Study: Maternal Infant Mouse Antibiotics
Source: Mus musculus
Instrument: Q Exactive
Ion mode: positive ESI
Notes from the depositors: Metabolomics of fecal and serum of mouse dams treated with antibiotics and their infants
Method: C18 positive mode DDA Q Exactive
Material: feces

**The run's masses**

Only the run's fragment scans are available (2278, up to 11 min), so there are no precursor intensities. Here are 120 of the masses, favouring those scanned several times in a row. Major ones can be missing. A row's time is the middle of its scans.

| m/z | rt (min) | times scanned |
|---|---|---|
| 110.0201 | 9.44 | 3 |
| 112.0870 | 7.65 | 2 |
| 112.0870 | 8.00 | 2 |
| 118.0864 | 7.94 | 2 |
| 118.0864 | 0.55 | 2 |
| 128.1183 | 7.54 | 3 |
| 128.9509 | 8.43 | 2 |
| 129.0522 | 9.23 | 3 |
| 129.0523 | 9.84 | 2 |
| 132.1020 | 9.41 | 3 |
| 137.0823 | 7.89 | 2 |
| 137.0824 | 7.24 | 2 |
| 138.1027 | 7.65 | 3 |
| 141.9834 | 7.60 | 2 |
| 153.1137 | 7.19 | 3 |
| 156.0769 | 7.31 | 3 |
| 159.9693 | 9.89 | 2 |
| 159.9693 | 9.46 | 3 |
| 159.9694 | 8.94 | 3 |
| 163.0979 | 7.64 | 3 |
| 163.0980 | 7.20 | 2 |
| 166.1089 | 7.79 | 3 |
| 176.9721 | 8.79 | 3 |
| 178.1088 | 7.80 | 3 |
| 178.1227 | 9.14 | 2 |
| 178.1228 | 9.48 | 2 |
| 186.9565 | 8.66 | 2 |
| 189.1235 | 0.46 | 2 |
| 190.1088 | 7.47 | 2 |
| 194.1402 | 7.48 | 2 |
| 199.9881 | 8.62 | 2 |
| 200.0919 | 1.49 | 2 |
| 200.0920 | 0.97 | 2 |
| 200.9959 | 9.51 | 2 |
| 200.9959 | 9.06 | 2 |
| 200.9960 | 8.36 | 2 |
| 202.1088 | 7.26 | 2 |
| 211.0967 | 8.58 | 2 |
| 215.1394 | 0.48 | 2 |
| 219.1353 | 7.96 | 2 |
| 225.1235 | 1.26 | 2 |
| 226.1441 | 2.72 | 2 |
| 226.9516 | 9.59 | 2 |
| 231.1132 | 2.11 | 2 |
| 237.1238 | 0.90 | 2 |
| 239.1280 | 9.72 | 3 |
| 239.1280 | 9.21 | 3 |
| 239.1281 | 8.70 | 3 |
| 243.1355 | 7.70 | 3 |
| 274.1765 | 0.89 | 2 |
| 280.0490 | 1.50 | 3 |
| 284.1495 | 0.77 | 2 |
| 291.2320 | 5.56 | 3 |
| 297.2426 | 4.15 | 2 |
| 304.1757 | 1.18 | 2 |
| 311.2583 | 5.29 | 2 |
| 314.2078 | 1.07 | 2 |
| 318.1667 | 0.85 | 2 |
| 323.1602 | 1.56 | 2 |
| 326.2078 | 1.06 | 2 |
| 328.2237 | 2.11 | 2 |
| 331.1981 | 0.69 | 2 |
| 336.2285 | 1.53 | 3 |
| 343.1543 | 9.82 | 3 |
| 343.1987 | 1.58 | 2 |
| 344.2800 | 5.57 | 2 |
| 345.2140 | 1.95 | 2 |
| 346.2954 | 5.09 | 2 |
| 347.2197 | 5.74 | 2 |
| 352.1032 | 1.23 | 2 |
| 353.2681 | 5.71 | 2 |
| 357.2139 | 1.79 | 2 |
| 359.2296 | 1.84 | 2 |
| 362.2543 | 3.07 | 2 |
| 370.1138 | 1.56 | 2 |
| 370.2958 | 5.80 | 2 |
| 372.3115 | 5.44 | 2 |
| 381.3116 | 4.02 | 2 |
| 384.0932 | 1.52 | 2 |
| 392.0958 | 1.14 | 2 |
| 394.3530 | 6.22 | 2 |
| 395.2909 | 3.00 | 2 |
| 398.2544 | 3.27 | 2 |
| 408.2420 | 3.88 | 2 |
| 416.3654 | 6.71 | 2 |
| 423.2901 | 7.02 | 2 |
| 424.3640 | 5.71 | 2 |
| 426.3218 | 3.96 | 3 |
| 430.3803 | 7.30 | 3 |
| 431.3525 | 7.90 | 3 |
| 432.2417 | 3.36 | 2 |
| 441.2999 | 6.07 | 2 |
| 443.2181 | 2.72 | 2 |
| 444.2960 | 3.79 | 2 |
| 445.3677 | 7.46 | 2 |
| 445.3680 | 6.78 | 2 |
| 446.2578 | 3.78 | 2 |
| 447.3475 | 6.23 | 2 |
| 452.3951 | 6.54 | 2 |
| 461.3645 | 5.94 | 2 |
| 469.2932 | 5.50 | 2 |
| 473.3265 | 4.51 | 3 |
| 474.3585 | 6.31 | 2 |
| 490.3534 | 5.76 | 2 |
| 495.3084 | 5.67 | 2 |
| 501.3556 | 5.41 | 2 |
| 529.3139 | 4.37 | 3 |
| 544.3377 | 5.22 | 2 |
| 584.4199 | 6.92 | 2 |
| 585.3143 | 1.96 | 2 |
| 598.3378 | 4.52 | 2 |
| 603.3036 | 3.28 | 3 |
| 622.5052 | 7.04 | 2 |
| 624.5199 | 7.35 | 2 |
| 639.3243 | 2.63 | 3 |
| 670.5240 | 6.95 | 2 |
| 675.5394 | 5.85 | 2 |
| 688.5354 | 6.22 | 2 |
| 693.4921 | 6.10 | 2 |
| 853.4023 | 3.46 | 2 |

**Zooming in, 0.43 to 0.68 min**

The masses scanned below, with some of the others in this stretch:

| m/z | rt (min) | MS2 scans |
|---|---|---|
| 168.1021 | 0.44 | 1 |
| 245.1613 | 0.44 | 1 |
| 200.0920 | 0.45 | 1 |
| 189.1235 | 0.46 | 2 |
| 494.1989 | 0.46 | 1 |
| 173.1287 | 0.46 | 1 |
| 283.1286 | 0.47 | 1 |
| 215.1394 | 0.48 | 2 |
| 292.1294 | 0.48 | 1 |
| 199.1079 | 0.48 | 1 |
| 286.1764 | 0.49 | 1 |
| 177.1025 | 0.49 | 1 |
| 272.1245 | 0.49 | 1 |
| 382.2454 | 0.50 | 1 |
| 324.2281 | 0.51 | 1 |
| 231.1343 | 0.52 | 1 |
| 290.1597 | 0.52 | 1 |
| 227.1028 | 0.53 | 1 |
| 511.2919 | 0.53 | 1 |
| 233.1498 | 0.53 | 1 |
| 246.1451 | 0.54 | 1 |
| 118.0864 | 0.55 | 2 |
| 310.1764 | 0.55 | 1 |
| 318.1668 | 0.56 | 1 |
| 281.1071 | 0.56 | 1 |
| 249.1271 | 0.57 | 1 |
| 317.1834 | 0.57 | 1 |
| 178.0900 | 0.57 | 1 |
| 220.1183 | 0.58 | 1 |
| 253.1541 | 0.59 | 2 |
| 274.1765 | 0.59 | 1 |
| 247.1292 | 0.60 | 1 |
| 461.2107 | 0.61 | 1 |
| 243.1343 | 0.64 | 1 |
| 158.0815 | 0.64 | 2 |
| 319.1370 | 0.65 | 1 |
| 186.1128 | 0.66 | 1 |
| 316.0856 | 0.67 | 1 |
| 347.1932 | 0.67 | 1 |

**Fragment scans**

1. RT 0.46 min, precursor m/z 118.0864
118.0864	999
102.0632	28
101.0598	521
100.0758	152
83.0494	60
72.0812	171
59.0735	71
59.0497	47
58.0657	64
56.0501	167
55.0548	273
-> Ion formula C5H12NO2+; adduct and structure open. Possibly formed in the source. Confidence 1.00.
Peak formulas, by exact mass: 118.0864: precursor | 101.0598: C5H9O2+ (NH3 lost) | 100.0758: C5H10NO+ (H2O lost) | 83.0494: C5H7O+ (H2O + NH3 lost) | 72.0812: C4H10N+ (CH2O2 lost) | 59.0497: C3H7O+ (C2H5NO lost) | 58.0657: C3H8N+ (C2H4O2 lost) | 56.0501: C3H6N+ (C2H6O2 lost) | 55.0548: C4H7+ (CH5NO2 lost)

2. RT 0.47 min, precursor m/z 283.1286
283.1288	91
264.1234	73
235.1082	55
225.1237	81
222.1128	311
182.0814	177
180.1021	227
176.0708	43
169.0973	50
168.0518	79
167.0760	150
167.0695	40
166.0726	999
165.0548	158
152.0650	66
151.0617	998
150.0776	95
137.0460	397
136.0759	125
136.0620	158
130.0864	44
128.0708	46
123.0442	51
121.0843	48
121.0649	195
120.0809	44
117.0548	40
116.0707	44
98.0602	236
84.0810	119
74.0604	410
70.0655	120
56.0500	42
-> Small ions: 166.0726 C6H8N5O+, 151.0617 C6H7N4O+, 150.0776 C6H8N5+, 137.0460 C5H5N4O+, 136.0759 C8H10NO+, 136.0620 C5H6N5+, 123.0442 C7H7O2+, 121.0649 C8H9O+, 98.0602 C5H8NO+, 84.0810 C5H10N+, 74.0604 C3H8NO+, 70.0655 C4H8N+. No formula scored well. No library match.

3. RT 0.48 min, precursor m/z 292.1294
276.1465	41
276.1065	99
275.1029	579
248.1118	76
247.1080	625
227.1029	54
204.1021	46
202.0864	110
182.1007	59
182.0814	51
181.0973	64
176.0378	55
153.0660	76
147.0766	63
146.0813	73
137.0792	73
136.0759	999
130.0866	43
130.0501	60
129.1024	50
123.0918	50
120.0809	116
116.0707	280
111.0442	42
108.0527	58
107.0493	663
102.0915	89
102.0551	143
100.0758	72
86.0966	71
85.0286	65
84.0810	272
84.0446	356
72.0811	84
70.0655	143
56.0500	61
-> Likely formula C14H17N3O4 ([M+H]+, ion C14H18N3O4+). Confidence 0.86.
Peak formulas, by exact mass: 275.1029: C14H15N2O4+ (NH3 lost) | 247.1080: C13H15N2O3+ (CH3NO lost) | 227.1029: C10H15N2O4+ (C4H3N lost) | 204.1021: C12H14NO2+ (C2H4N2O2 lost) | 202.0864: C12H12NO2+ (C2H6N2O2 lost) | 182.0814: C9H12NO3+ | 181.0973: C9H13N2O2+ | 153.0660: C7H9N2O2+ | 147.0766: C5H11N2O3+ | 146.0813: C6H12NO3+ | 136.0759: C8H10NO+ | 130.0866: C6H12NO2+ | 130.0501: C5H8NO3+ | 129.1024: C6H13N2O+ | 123.0918: C7H11N2+ | 120.0809: C8H10N+ | 116.0707: C5H10NO2+ | 111.0442: C6H7O2+ | 107.0493: C7H7O+ | 102.0915: C5H12NO+ | 102.0551: C4H8NO2+ | 100.0758: C5H10NO+ | 86.0966: C5H12N+ | 85.0286: C4H5O2+ | 84.0810: C5H10N+ | 84.0446: C4H6NO+ | 72.0811: C4H10N+ | 70.0655: C4H8N+ | 56.0500: C3H6N+
Structure candidates for C14H17N3O4 [M+H]+, most likely first: NC(=O)CCC1NC(=O)C(Cc2ccc(O)cc2)NC1=O (in silico) 0.20 | other 0.80

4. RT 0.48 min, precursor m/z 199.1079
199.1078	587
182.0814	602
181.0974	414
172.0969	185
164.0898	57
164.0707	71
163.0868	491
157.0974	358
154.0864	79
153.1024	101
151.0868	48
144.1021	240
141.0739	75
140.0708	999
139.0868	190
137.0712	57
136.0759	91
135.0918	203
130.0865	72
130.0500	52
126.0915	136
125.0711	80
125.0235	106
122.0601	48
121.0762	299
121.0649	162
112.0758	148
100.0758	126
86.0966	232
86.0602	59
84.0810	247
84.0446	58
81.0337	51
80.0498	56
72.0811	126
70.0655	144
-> Likely formula C9H14N2O3 ([M+H]+, ion C9H15N2O3+). Confidence 0.82.
Peak formulas, by exact mass: 199.1078: precursor | 182.0814: C9H12NO3+ (NH3 lost) | 181.0974: C9H13N2O2+ (H2O lost) | 172.0969: C8H14NO3+ (HCN lost) | 164.0707: C9H10NO2+ (H2O + NH3 lost) | 163.0868: C9H11N2O+ (2 H2O lost) | 157.0974: C7H13N2O2+ (C2H2O lost) | 154.0864: C8H12NO2+ (CH3NO lost) | 153.1024: C8H13N2O+ (CH2O2 lost) | 151.0868: C8H11N2O+ (CH4O2 lost) | 144.1021: C7H14NO2+ (C2HNO lost) | 140.0708: C7H10NO2+ (C2H5NO lost) | 139.0868: C7H11N2O+ (C2H4O2 lost) | 137.0712: C7H9N2O+ (C2H6O2 lost) | 136.0759: C8H10NO+ (CH5NO2 lost) | 135.0918: C8H11N2+ (CH2O2 + H2O lost) | 130.0865: C6H12NO2+ (C3H3NO lost) | 130.0500: C5H8NO3+ (C4H7N lost) | 126.0915: C7H12NO+ (C2H3NO2 lost) | 125.0711: C6H9N2O+ (C3H6O2 lost) | 125.0235: C6H5O3+ (C3H10N2 lost) | 122.0601: C7H8NO+ (C2H7NO2 lost) | 121.0762: C7H9N2+ (C2H6O3 lost) | 121.0649: C8H9O+ (CH6N2O2 lost) | 112.0758: C6H10NO+ (C3H5NO2 lost) | 100.0758: C5H10NO+ (C4H5NO2 lost) | 86.0966: C5H12N+ | 86.0602: C4H8NO+ | 84.0810: C5H10N+ | 84.0446: C4H6NO+ | 81.0337: C5H5O+ | 80.0498: C5H6N+ | 72.0811: C4H10N+ | 70.0655: C4H8N+

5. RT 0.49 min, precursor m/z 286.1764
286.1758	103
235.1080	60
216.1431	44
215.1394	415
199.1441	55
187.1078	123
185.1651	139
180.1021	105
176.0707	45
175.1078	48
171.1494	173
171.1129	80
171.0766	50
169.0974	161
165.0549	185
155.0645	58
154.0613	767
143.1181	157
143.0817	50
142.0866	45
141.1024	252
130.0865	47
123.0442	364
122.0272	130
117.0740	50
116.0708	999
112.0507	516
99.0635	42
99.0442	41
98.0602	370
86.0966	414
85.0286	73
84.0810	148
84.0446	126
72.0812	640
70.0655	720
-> Likely formula C13H23N3O4 ([M+H]+, ion C13H24N3O4+). Confidence 0.97.
Peak formulas, by exact mass: 286.1758: precursor | 215.1394: C10H19N2O3+ (C3H5NO lost) | 199.1441: C10H19N2O2+ (C3H5NO2 lost) | 187.1078: C8H15N2O3+ (C5H9NO lost) | 185.1651: C10H21N2O+ | 180.1021: C10H14NO2+ | 176.0707: C10H10NO2+ | 175.1078: C7H15N2O3+ | 171.1494: C9H19N2O+ | 171.1129: C8H15N2O2+ | 171.0766: C7H11N2O3+ | 169.0974: C8H13N2O2+ | 154.0613: C6H8N3O2+ | 143.1181: C7H15N2O+ | 143.0817: C6H11N2O2+ | 142.0866: C7H12NO2+ | 141.1024: C7H13N2O+ | 130.0865: C6H12NO2+ | 123.0442: C7H7O2+ | 116.0708: C5H10NO2+ | 112.0507: C4H6N3O+ | 99.0442: C5H7O2+ | 98.0602: C5H8NO+ | 86.0966: C5H12N+ | 85.0286: C4H5O2+ | 84.0810: C5H10N+ | 84.0446: C4H6NO+ | 72.0812: C4H10N+ | 70.0655: C4H8N+
Structure candidates for C13H23N3O4 [M+H]+, most likely first: Ala-Val-Pro, CC(N)C(=O)NC(C(=O)N1CCCC1C(=O)O)C(C)C 0.24 | Val-Ala-Pro, CC(NC(=O)C(N)C(C)C)C(=O)N1CCCC1C(=O)O 0.04 | other 0.72

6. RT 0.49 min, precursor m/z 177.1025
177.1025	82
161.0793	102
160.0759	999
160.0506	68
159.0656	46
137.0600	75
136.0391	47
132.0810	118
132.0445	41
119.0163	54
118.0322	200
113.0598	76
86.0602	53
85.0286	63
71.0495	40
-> Likely formula C10H12N2O ([M+H]+, ion C10H13N2O+). Confidence 0.94.
Peak formulas, by exact mass: 177.1025: precursor | 160.0759: C10H10NO+ (NH3 lost) | 132.0810: C9H10N+ (CH3NO lost) | 132.0445: C8H6NO+ (C2H7N lost) | 86.0602: C4H8NO+ (C6H5N lost) | 71.0495: C4H7O+

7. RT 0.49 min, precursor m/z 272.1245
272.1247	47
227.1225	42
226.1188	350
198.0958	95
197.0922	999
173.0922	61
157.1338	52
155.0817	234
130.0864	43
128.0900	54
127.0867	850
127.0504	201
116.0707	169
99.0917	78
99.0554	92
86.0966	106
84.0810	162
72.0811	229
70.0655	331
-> Likely formula C11H17N3O5 ([M+H]+, ion C11H18N3O5+). Confidence 0.76.
Peak formulas, by exact mass: 272.1247: precursor | 226.1188: C10H16N3O3+ (CH2O2 lost) | 197.0922: C9H13N2O3+ (C2H5NO2 lost) | 173.0922: C7H13N2O3+ (C4H5NO2 lost) | 157.1338: C8H17N2O+ | 155.0817: C7H11N2O2+ | 130.0864: C6H12NO2+ | 127.0867: C6H11N2O+ | 127.0504: C5H7N2O2+ | 116.0707: C5H10NO2+ | 99.0917: C5H11N2+ | 99.0554: C4H7N2O+ | 86.0966: C5H12N+ | 84.0810: C5H10N+ | 72.0811: C4H10N+ | 70.0655: C4H8N+
Structure candidates for C11H17N3O5 [M+H]+, most likely first: CC(C)C1N=C(O)C(CC(=O)NCC(=O)O)N=C1O (in silico) 0.17 | other 0.83

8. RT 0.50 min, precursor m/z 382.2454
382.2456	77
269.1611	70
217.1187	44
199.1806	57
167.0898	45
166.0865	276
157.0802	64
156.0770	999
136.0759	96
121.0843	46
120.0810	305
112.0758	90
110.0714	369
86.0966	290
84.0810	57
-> Tentatively CCC(C)C(NC(=O)C(N)CC(C)C)C(=O)NC(Cc1cnc[nH]1)C(=O)O or a related isomer (C18H31N5O4, [M+H]+). Confidence 0.52. Class: Polypeptides.
Peak formulas, by exact mass: 382.2456: precursor | 269.1611: C12H21N4O3+ | 217.1187: C9H17N2O4+ | 199.1806: C11H23N2O+ | 166.0865: C9H12NO2+ | 156.0770: C6H10N3O2+ | 136.0759: C8H10NO+ | 120.0810: C8H10N+ | 110.0714: C5H8N3+ | 86.0966: C5H12N+ | 84.0810: C5H10N+

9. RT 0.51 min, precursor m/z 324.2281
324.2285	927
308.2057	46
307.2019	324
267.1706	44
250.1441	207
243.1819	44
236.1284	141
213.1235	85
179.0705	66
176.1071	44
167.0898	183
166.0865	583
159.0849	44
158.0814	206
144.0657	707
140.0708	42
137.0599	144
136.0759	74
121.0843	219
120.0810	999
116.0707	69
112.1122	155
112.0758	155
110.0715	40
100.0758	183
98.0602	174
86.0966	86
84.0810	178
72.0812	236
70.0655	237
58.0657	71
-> Best ion formula, uncertain: C17H30N3O3+. Confidence 0.53.
Peak formulas, by exact mass: 324.2285: precursor | 307.2019: C17H27N2O3+ (NH3 lost) | 267.1706: C14H23N2O3+ (C3H7N lost) | 250.1441: C14H20NO3+ (C3H10N2 lost) | 236.1284: C13H18NO3+ (C4H12N2 lost) | 213.1235: C10H17N2O3+ | 179.0705: C10H11O3+ | 176.1071: C11H14NO+ | 166.0865: C9H12NO2+ | 158.0814: C7H12NO3+ | 144.0657: C6H10NO3+ | 140.0708: C7H10NO2+ | 137.0599: C8H9O2+ | 136.0759: C8H10NO+ | 120.0810: C8H10N+ | 116.0707: C5H10NO2+ | 112.1122: C7H14N+ | 112.0758: C6H10NO+ | 110.0715: C5H8N3+ | 100.0758: C5H10NO+ | 98.0602: C5H8NO+ | 86.0966: C5H12N+ | 84.0810: C5H10N+ | 72.0812: C4H10N+ | 70.0655: C4H8N+ | 58.0657: C3H8N+

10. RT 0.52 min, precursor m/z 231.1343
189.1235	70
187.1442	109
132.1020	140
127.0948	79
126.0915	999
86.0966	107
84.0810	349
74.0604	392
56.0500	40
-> [M+H]+ of C10H18N2O4, probably N,N'-Diacetyl-lysine, CC(=O)NCCCCC(NC(C)=O)C(=O)O. Confidence 0.75.
Peak formulas, by exact mass: 189.1235: C8H17N2O3+ (C2H2O lost) | 187.1442: C9H19N2O2+ (CO2 lost) | 132.1020: C6H14NO2+ (C4H5NO2 lost) | 126.0915: C7H12NO+ | 86.0966: C5H12N+ | 84.0810: C5H10N+ | 74.0604: C3H8NO+ | 56.0500: C3H6N+
Structure candidates for C10H18N2O4 [M+H]+, most likely first: N,N'-Diacetyl-lysine, CC(=O)NCCCCC(NC(C)=O)C(=O)O 0.75 | other 0.25

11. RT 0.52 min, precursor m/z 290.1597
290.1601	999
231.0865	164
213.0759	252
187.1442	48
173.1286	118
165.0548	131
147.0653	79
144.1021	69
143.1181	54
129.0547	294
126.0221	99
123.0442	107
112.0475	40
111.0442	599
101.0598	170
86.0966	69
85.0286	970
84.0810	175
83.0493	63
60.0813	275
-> CAR 6:1;O2, C13H23NO6, [M+H]+; acylcarnitine by its class-specific fragments. Only the carbons, unsaturation and extra oxygens of the chain are known.
Peak formulas, by exact mass: 290.1601: precursor | 231.0865: C10H15O6+ (C3H9N lost) | 213.0759: C10H13O5+ | 147.0653: C6H11O4+ | 144.1021: C7H14NO2+ | 129.0547: C6H9O3+ | 123.0442: C7H7O2+ | 111.0442: C6H7O2+ | 101.0598: C5H9O2+ | 86.0966: C5H12N+ | 85.0286: C4H5O2+ | 84.0810: C5H10N+ | 83.0493: C5H7O+ | 60.0813: C3H10N+

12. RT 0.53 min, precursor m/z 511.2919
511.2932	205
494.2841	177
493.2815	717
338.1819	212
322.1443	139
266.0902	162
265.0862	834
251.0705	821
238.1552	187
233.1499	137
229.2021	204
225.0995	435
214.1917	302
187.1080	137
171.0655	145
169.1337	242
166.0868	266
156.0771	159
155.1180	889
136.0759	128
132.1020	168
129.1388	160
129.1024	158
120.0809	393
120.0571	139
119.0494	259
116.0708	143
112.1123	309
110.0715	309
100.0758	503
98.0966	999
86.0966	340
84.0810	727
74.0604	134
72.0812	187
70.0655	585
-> Likely formula C28H38N4O5 ([M+H]+, ion C28H39N4O5+). Confidence 0.75.
Peak formulas, by exact mass: 511.2932: precursor | 493.2815: C28H37N4O4+ (H2O lost) | 322.1443: C20H20NO3+ | 265.0862: C17H13O3+ | 251.0705: C16H11O3+ | 238.1552: C12H20N3O2+ | 233.1499: C10H21N2O4+ | 229.2021: C11H25N4O+ | 214.1917: C11H24N3O+ | 187.1080: C8H15N2O3+ | 171.0655: C8H11O4+ | 169.1337: C9H17N2O+ | 166.0868: C9H12NO2+ | 156.0771: C6H10N3O2+ | 155.1180: C8H15N2O+ | 136.0759: C8H10NO+ | 132.1020: C6H14NO2+ | 129.1388: C7H17N2+ | 129.1024: C6H13N2O+ | 120.0809: C8H10N+ | 120.0571: C8H8O+• | 119.0494: C8H7O+ | 116.0708: C5H10NO2+ | 112.1123: C7H14N+ | 110.0715: C5H8N3+ | 100.0758: C5H10NO+ | 98.0966: C6H12N+ | 86.0966: C5H12N+ | 84.0810: C5H10N+ | 74.0604: C3H8NO+ | 72.0812: C4H10N+ | 70.0655: C4H8N+

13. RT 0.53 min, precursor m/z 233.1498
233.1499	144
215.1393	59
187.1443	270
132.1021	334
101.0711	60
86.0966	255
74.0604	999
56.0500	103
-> Likely formula C10H20N2O4 ([M+H]+, ion C10H21N2O4+). Confidence 0.99.
Peak formulas, by exact mass: 233.1499: precursor | 215.1393: C10H19N2O3+ (H2O lost) | 187.1443: C9H19N2O2+ (CH2O2 lost) | 132.1021: C6H14NO2+ | 101.0711: C4H9N2O+ | 86.0966: C5H12N+ | 74.0604: C3H8NO+ | 56.0500: C3H6N+

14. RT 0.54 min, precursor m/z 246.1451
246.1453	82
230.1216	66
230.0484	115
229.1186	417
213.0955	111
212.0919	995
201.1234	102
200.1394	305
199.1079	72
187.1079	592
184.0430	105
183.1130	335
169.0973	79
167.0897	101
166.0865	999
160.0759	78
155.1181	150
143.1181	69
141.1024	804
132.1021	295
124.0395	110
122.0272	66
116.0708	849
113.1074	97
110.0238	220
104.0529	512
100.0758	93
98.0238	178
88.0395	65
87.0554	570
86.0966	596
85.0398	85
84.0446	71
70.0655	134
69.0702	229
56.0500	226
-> Likely formula C10H19N3O4 ([M+H]+, ion C10H20N3O4+). Confidence 0.95. Class: Carboxylic acids and derivatives.
Peak formulas, by exact mass: 246.1453: precursor | 229.1186: C10H17N2O4+ (NH3 lost) | 201.1234: C9H17N2O3+ (CH3NO lost) | 200.1394: C9H18N3O2+ (CH2O2 lost) | 199.1079: C9H15N2O3+ (CH5NO lost) | 187.1079: C8H15N2O3+ (C2H5NO lost) | 183.1130: C9H15N2O2+ (CH5NO2 lost) | 169.0973: C8H13N2O2+ (C2H7NO2 lost) | 166.0865: C9H12NO2+ | 155.1181: C8H15N2O+ (C2H5NO3 lost) | 143.1181: C7H15N2O+ | 141.1024: C7H13N2O+ | 132.1021: C6H14NO2+ | 124.0395: C6H6NO2+ | 116.0708: C5H10NO2+ | 113.1074: C6H13N2+ | 110.0238: C5H4NO2+ | 100.0758: C5H10NO+ | 98.0238: C4H4NO2+ | 88.0395: C3H6NO2+ | 87.0554: C3H7N2O+ | 86.0966: C5H12N+ | 85.0398: C3H5N2O+ | 84.0446: C4H6NO+ | 70.0655: C4H8N+ | 69.0702: C5H9+ | 56.0500: C3H6N+
Structure candidates for C10H19N3O4 [M+H]+, most likely first: Asparaginyl-Isoleucine, CCC(C)C(NC(=O)C(N)CC(N)=O)C(=O)O 0.18 | Asn-Leu, CC(C)CC(NC(=O)C(N)CC(N)=O)C(=O)O 0.04 | other 0.78

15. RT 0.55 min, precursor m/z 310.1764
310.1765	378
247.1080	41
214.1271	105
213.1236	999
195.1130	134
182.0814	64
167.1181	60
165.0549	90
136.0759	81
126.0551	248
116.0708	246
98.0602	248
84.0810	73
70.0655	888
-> [M+H]+ of C15H23N3O4; probably Pro-Pro-Pro, O=C(O)C1CCCN1C(=O)C1CCCN1C(=O)C1CCCN1 or a near isomer. Confidence 0.77.
Peak formulas, by exact mass: 310.1765: precursor | 247.1080: C13H15N2O3+ | 213.1236: C10H17N2O3+ (C5H7NO lost) | 195.1130: C10H15N2O2+ | 182.0814: C9H12NO3+ | 167.1181: C9H15N2O+ | 165.0549: C9H9O3+ | 136.0759: C8H10NO+ | 126.0551: C6H8NO2+ | 116.0708: C5H10NO2+ | 98.0602: C5H8NO+ | 84.0810: C5H10N+ | 70.0655: C4H8N+

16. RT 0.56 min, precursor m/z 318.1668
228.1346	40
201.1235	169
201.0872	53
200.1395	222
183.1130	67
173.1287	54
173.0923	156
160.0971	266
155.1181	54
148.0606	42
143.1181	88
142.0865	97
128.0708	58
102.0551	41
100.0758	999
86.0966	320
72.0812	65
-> Likely formula C13H23N3O6 ([M+H]+, ion C13H24N3O6+). A better scan would help confirm this. Confidence 0.75.
Peak formulas, by exact mass: 228.1346: C10H18N3O3+ (C3H6O3 lost) | 201.1235: C9H17N2O3+ | 201.0872: C8H13N2O4+ | 200.1395: C9H18N3O2+ | 183.1130: C9H15N2O2+ | 173.1287: C8H17N2O2+ | 173.0923: C7H13N2O3+ | 160.0971: C7H14NO3+ | 155.1181: C8H15N2O+ | 148.0606: C5H10NO4+ | 143.1181: C7H15N2O+ | 142.0865: C7H12NO2+ | 128.0708: C6H10NO2+ | 102.0551: C4H8NO2+ | 100.0758: C5H10NO+ | 86.0966: C5H12N+ | 72.0812: C4H10N+
Structure candidates for C13H23N3O6 [M+H]+, most likely first: Asp-Ile-Ala, CCC(C)C(NC(=O)C(N)CC(=O)O)C(=O)NC(C)C(=O)O 0.12 | Leu-Asp-Ala, CC(C)CC(N)C(=O)NC(CC(=O)O)C(=O)NC(C)C(=O)O 0.06 | Asp-Leu-Ala, CC(C)CC(NC(=O)C(N)CC(=O)O)C(=O)NC(C)C(=O)O 0.05 | Ile-Asp-Ala, CCC(C)C(N)C(=O)NC(CC(=O)O)C(=O)NC(C)C(=O)O 0.03 | other 0.74

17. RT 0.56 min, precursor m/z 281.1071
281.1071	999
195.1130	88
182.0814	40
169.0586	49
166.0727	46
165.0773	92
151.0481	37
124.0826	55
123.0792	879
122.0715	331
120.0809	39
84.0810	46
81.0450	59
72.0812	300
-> Best ion formula, uncertain: C12H17N4O2S+. Confidence 0.51.
Peak formulas, by exact mass: 281.1071: precursor | 195.1130: C10H15N2O2+ (C2H2N2S lost) | 165.0773: C7H9N4O+ | 123.0792: C6H9N3+• | 122.0715: C6H8N3+ | 120.0809: C8H10N+ | 84.0810: C5H10N+ | 81.0450: C4H5N2+ | 72.0812: C4H10N+
Structure candidates, most likely first: Cc1ncc(Cn2c(C)c(CCO)sc2=O)c(N)n1 as [M+H]+ 0.20 | Cc1ncc(C[n+]2csc(C(O)CO)c2C)c(N)n1 as [M]+ 0.04 | Cc1ncc(C[n+]2csc(CC(O)O)c2C)c(N)n1 as [M]+ (in silico) 0.04 | other 0.72

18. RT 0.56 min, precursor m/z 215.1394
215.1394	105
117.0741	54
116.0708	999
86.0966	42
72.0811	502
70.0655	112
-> [M+H]+ of Valylproline (C10H18N2O3); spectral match. CC(C)C(N)C(=O)N1CCCC1C(=O)O Stereochemistry is not determined.
Peak formulas, by exact mass: 215.1394: precursor | 116.0708: C5H10NO2+ from *N1CCCC1C(=O)O | 86.0966: C5H12N+ | 72.0811: C4H10N+ valine immonium | 70.0655: C4H8N+ pyrrolinium (proline/pyrrolidine immonium)

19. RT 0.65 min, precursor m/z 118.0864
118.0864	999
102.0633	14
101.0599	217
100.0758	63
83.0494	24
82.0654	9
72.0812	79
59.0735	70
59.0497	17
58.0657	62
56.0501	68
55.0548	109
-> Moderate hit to 5-aminopentanoate, NCCCCC(=O)O; C5H11NO2 as [M+H]+. The formula is firmer than the structure. Could also be 3-Amino-2,2-dimethylpropanoic acid (CC(C)(CN)C(=O)O).
Peak formulas, by exact mass: 118.0864: precursor | 101.0599: C5H9O2+ (NH3 lost) | 100.0758: C5H10NO+ (H2O lost) | 83.0494: C5H7O+ (H2O + NH3 lost) | 82.0654: C5H8N+ (2 H2O lost) | 72.0812: C4H10N+ (CH2O2 lost) | 59.0497: C3H7O+ (C2H5NO lost) | 58.0657: C3H8N+ (C2H4O2 lost) | 56.0501: C3H6N+ (C2H6O2 lost) | 55.0548: C4H7+ (CH5NO2 lost)

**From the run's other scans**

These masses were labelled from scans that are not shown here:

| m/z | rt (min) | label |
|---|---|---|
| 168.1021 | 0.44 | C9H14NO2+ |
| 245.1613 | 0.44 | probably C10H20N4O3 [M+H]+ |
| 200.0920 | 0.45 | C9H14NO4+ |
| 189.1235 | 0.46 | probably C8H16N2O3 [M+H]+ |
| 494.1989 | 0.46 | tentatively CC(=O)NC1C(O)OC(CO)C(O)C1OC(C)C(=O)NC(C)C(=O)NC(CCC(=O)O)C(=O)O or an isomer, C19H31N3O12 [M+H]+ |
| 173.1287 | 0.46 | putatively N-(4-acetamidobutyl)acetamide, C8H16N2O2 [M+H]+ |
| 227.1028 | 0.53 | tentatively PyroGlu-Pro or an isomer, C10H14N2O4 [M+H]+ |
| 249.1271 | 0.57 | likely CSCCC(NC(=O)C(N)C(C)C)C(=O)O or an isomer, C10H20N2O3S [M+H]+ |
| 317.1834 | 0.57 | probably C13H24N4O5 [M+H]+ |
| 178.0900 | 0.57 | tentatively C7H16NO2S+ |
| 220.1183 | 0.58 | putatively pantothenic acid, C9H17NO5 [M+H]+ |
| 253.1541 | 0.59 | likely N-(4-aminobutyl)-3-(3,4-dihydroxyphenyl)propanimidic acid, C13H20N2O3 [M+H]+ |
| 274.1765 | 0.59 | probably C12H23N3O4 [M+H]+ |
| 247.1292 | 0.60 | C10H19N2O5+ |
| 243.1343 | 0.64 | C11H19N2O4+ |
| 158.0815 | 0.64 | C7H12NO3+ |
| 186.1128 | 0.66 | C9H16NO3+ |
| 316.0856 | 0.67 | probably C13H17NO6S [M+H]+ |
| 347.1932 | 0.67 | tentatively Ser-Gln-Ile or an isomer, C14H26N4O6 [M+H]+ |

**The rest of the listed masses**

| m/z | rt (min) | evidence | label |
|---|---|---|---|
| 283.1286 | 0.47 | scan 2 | unassigned |
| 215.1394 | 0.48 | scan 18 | putatively Valylproline, C10H18N2O3 [M+H]+ |
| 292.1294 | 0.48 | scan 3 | probably C14H17N3O4 [M+H]+ |
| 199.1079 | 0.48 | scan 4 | probably C9H14N2O3 [M+H]+ |
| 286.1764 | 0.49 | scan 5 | probably C13H23N3O4 [M+H]+ |
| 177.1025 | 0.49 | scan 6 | probably C10H12N2O [M+H]+ |
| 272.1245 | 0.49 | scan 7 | probably C11H17N3O5 [M+H]+ |
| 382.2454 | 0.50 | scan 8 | tentatively CCC(C)C(NC(=O)C(N)CC(C)C)C(=O)NC(Cc1cnc[nH]1)C(=O)O or an isomer, C18H31N5O4 [M+H]+ |
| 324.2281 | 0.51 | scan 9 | tentatively C17H30N3O3+ |
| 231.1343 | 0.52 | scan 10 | likely N,N'-Diacetyl-lysine, C10H18N2O4 [M+H]+ |
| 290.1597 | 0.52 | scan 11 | CAR 6:1;O2, C13H23NO6 [M+H]+ |
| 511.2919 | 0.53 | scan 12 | probably C28H38N4O5 [M+H]+ |
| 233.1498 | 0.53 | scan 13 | probably C10H20N2O4 [M+H]+ |
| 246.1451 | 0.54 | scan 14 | probably C10H19N3O4 [M+H]+ |
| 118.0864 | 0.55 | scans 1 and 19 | tentatively 5-aminopentanoate or an isomer, C5H11NO2 [M+H]+ |
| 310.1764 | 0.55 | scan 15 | likely Pro-Pro-Pro or an isomer, C15H23N3O4 [M+H]+ |
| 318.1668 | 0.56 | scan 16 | probably C13H23N3O6 [M+H]+ |
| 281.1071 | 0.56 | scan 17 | tentatively C12H17N4O2S+ |
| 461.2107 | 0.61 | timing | probably [2M+Na]+ of the molecule that gives 220.1183 (putatively pantothenic acid) |
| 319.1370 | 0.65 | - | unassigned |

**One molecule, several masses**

- At 0.58 min, 2 masses probably come from one molecule, putatively pantothenic acid (C9H17NO5): 220.1183 [M+H]+ and 461.2107 [2M+Na]+.